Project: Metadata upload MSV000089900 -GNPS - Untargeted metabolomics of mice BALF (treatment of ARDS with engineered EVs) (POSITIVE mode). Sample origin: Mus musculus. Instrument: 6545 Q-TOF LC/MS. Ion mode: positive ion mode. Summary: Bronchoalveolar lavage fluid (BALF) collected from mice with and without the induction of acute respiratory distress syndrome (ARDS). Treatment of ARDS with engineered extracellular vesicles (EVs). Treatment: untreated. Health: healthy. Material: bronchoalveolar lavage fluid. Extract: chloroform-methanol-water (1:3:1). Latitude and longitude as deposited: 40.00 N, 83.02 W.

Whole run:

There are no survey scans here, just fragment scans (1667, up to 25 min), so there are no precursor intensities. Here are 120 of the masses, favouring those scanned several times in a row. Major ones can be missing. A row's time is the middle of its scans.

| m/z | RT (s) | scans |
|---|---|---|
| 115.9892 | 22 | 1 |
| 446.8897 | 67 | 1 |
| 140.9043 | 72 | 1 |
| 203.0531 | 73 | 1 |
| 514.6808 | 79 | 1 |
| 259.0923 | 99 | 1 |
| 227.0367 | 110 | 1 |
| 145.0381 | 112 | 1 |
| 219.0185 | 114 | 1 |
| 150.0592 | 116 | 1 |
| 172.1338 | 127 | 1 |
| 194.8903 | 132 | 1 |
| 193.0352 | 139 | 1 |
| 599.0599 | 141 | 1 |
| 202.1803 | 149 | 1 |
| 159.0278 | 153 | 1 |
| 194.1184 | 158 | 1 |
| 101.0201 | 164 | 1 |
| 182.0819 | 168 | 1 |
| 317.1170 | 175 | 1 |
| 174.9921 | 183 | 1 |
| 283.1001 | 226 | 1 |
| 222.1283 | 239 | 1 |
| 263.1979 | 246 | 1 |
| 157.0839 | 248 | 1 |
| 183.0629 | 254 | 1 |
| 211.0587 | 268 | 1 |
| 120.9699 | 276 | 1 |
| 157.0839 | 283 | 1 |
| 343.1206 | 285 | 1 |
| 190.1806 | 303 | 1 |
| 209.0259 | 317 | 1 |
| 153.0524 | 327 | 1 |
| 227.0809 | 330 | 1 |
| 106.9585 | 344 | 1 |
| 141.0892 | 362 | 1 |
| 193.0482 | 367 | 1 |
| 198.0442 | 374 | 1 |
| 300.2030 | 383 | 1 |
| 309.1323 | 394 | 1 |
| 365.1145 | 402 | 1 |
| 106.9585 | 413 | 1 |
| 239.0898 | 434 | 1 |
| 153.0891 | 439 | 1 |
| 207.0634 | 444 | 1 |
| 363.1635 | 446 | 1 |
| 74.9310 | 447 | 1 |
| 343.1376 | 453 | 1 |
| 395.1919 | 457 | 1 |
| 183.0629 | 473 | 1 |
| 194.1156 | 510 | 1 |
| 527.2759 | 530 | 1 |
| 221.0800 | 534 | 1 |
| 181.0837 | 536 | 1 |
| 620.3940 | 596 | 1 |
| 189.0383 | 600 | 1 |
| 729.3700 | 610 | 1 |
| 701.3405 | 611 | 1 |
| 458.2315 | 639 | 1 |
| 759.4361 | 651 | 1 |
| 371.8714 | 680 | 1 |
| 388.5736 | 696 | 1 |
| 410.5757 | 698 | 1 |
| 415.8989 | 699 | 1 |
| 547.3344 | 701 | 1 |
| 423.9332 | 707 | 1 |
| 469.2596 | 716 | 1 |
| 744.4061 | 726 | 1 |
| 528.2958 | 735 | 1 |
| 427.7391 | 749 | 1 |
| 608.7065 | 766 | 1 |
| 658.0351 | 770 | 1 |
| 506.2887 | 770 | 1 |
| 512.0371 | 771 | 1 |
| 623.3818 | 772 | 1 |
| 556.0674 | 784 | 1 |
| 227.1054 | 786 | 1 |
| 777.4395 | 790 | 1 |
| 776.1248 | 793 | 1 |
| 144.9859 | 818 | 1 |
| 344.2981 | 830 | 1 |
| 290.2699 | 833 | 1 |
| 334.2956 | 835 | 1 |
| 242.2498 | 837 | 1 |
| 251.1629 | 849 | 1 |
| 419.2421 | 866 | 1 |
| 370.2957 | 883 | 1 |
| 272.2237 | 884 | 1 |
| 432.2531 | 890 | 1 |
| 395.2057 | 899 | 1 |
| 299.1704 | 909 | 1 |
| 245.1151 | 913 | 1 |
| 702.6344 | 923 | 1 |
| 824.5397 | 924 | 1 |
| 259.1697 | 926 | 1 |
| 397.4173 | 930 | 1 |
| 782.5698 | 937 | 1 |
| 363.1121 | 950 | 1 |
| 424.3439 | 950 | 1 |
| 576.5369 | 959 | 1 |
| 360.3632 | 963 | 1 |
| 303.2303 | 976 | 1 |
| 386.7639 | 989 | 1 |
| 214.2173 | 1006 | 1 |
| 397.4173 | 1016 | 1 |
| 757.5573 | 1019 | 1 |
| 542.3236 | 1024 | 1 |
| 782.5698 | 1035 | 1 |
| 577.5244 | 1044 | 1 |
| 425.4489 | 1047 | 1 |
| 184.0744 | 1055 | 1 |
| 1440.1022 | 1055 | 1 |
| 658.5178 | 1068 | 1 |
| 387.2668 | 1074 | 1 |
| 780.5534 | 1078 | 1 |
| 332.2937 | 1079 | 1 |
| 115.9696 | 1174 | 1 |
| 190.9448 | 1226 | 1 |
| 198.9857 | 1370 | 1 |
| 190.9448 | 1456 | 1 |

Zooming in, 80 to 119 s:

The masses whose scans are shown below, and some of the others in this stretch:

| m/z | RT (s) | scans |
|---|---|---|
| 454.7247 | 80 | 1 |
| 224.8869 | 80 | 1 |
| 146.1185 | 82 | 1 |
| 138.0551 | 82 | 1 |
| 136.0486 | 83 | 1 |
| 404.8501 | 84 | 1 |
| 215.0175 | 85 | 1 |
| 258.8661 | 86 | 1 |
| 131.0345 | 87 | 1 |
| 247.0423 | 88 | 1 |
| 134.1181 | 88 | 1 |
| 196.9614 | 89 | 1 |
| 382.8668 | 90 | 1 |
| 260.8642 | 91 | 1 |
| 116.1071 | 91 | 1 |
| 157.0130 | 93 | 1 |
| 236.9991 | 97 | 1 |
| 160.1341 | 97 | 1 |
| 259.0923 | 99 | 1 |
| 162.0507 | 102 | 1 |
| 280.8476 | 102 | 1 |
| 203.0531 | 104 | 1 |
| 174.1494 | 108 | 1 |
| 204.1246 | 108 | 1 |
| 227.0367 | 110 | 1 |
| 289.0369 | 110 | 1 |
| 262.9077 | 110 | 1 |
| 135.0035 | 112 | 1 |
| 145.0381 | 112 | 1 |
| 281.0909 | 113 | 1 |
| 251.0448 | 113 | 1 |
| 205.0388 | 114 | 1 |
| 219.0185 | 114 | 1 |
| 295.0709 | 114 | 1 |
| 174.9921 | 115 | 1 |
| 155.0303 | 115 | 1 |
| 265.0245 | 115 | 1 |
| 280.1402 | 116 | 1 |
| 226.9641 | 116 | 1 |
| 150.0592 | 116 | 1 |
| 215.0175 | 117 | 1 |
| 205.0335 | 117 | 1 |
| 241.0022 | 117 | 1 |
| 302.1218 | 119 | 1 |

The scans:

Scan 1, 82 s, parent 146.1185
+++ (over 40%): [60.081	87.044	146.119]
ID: The ion is C7H16NO2+.
Peaks: 60.081 = C3H10N+ (C4H6O2 lost); 87.044 = C4H7O2+ (C3H9N lost); 146.119 = precursor
Possible structures for C7H16NO2 [M]+ (probability): Deoxycarnitine, C[N+](C)(C)CCCC(=O)O 41%; Acetylcholine, CC(=O)OCC[N+](C)(C)C 32%; not listed 27%

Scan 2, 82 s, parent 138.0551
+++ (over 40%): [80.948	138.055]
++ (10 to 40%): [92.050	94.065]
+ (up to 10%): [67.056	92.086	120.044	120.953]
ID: Best ion formula, uncertain: C7H8NO2+.

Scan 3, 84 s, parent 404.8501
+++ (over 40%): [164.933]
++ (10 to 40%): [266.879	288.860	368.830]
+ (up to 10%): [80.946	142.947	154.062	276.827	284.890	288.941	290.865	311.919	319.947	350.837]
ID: Reads as inorganic or metal-containing ion.

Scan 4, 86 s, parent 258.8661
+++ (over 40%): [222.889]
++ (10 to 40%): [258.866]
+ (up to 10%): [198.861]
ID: Reads as inorganic or metal-containing ion.

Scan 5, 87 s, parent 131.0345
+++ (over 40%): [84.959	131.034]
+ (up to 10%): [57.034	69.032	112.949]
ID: The ion is C5H7O4+. A better scan would help confirm this.

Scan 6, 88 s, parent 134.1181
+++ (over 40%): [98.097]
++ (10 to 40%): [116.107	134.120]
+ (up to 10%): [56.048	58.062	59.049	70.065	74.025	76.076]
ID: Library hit: Diisopropanolamine; C6H15NO2; [M+H]+; CC(O)CNCC(C)O.
Peaks: 59.049 = C3H7O+ (C3H9NO lost); 70.065 = C4H8N+; 98.097 = C6H12N+ (2 H2O lost); 116.107 = C6H14NO+ (H2O lost)

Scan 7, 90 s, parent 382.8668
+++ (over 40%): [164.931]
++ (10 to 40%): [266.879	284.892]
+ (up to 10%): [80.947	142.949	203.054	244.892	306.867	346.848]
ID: Reads as inorganic or metal-containing ion.

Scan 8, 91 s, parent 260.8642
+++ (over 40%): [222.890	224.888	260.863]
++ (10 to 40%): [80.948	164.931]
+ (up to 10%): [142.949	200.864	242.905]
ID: Reads as inorganic or metal-containing ion.

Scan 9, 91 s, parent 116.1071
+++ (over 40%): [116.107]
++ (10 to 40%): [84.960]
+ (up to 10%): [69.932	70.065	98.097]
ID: Appears at about the same time as scan 6, and the two masses fit one molecule, C6H15NO2, as [M+H]+ there and [M+H-H2O]+ here. That would make the ion C6H14NO+.

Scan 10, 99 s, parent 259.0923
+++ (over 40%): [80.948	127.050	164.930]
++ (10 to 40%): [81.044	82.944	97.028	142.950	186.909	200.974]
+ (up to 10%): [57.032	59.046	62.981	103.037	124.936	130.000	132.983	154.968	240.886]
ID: Neutral losses: C5H8O4 to 127.050.

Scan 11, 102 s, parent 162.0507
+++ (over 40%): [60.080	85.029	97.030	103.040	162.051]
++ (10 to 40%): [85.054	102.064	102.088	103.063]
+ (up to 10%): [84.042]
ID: No annotation.

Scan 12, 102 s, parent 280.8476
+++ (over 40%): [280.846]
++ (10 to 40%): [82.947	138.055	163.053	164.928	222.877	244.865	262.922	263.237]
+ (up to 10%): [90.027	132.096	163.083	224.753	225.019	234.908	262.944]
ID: Reads as inorganic or metal-containing ion. A better scan would help confirm this.

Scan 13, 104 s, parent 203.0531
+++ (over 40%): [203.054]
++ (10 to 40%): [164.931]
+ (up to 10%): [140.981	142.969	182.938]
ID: Reads as inorganic or metal-containing ion. A better scan would help confirm this.

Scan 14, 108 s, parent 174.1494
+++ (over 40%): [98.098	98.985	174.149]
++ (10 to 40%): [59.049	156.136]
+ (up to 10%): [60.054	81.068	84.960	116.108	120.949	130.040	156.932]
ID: The ion is C9H20NO2+. A better scan would help confirm this.

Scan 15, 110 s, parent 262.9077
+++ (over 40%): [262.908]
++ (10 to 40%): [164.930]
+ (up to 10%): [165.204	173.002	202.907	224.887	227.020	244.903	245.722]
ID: Reads as inorganic or metal-containing ion.

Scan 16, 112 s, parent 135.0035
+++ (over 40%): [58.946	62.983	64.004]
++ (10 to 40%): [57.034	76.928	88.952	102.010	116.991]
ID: Best ion formula, uncertain: C4H8OPS+. A better scan would help confirm this. Much of the strong signal is not assigned to this ion.

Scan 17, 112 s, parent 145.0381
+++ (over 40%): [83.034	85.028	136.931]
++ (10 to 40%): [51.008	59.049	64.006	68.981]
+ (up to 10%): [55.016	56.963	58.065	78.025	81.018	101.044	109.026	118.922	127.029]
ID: Unassigned.

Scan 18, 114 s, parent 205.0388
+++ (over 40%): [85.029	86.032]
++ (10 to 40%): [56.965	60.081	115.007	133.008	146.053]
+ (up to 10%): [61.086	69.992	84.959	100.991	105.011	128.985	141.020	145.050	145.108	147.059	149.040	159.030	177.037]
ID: Best ion formula, uncertain: C7H10ClN2O3+.

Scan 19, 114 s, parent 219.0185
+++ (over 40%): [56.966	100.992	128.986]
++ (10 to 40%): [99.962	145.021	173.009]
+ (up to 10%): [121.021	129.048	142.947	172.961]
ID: Reads as calcium adduct ion (CaC6H11O6+).

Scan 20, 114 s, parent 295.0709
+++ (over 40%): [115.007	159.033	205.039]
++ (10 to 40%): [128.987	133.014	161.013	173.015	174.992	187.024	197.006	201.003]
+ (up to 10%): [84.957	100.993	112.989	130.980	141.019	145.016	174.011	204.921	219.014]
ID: Reads as calcium adduct ion (CaC9H19O8+).

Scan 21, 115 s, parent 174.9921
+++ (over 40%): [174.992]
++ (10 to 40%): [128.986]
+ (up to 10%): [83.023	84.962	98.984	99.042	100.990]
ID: Reads as inorganic or metal-containing ion. A better scan would help confirm this.

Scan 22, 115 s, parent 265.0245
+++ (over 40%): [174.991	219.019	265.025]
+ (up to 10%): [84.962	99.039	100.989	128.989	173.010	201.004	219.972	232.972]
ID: Reads as calcium adduct ion (CaC7H13O8+). A better scan would help confirm this.

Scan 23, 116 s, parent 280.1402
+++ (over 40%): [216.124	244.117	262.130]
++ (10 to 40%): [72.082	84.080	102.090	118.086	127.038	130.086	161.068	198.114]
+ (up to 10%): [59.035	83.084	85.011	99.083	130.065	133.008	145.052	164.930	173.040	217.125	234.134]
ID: Likely formula C11H21NO7 ([M+H]+, ion C11H22NO7+). Class: Carboxylic acids and derivatives.
Peaks: 84.080 = C5H10N+; 118.086 = C5H12NO2+; 130.065 = C9H8N+; 130.086 = C6H12NO2+; 198.114 = C10H16NO3+; 216.124 = C10H18NO4+ (CH2O2 + H2O lost); 234.134 = C10H20NO5+ (CH2O2 lost); 244.117 = C11H18NO5+ (2 H2O lost); 262.130 = C11H20NO6+ (H2O lost)
Possible structures for C11H21NO7 [M+H]+ (probability): N-(1-Deoxy-1-fructosyl)valine, CC(C)C(NCC1(O)OC(CO)C(O)C1O)C(=O)O 15%; CC(C)C(NCC(=O)C(O)C(O)C(O)CO)C(=O)O 8%; N-(1-deoxy-fructopyranos-1-yl)-valine betaine, CC(C)C(NCC1(O)OCC(O)C(O)C1O)C(=O)O 7%; not listed 70%

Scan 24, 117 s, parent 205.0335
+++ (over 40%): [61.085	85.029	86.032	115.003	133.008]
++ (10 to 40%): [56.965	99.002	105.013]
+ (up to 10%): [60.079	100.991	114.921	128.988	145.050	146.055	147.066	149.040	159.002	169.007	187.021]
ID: No confident match or formula.

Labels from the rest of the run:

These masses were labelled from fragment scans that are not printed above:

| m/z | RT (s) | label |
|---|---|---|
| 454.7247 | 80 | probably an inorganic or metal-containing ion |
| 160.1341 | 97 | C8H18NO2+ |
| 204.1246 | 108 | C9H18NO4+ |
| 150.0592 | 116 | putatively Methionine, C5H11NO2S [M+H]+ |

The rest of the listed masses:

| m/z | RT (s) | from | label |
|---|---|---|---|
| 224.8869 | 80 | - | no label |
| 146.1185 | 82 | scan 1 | C7H16NO2+ |
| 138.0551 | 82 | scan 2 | tentatively C7H8NO2+ |
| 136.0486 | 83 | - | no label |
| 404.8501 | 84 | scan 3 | probably an inorganic or metal-containing ion |
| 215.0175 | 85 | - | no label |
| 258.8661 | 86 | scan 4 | probably an inorganic or metal-containing ion |
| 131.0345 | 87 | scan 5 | probably C5H7O4+ |
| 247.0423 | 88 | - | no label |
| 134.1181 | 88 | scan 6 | putatively Diisopropanolamine, C6H15NO2 [M+H]+, usually a lab contaminant |
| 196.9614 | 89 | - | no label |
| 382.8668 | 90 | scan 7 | probably an inorganic or metal-containing ion |
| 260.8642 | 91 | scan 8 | probably an inorganic or metal-containing ion |
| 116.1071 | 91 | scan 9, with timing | probably [M+H-H2O]+ of the molecule that gives 134.1181 (putatively Diisopropanolamine), usually a lab contaminant |
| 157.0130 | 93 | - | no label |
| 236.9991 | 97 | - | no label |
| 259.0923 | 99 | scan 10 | no label |
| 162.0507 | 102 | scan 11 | no label |
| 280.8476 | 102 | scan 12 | probably an inorganic or metal-containing ion |
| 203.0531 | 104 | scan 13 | probably an inorganic or metal-containing ion |
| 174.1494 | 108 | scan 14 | probably C9H20NO2+ |
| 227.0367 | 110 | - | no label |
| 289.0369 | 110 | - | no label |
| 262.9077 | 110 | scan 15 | probably an inorganic or metal-containing ion |
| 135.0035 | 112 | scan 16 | tentatively C4H8OPS+ (the spectrum may be mixed) |
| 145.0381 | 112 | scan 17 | no label |
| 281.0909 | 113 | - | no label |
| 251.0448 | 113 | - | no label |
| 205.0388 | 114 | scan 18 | tentatively C7H10ClN2O3+ |
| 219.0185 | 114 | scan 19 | probably a calcium adduct ion |
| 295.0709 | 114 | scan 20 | probably a calcium adduct ion |
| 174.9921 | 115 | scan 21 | probably an inorganic or metal-containing ion |
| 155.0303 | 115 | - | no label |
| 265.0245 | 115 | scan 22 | probably a calcium adduct ion |
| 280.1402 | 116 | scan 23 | probably C11H21NO7 [M+H]+ |
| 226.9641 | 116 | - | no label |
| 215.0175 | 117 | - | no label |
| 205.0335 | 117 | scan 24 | no label |
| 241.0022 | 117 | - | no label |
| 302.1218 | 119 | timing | probably [M+Na]+ of the molecule that gives 280.1402 (C11H21NO7) |

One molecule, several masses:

- At 88 s, 2 masses probably come from one molecule, putatively Diisopropanolamine (C6H15NO2), usually a lab contaminant: 134.1181 [M+H]+ and 116.1071 [M+H-H2O]+.
- At 116 s, 2 masses probably come from one molecule, C11H21NO7: 280.1402 [M+H]+ and 302.1218 [M+Na]+.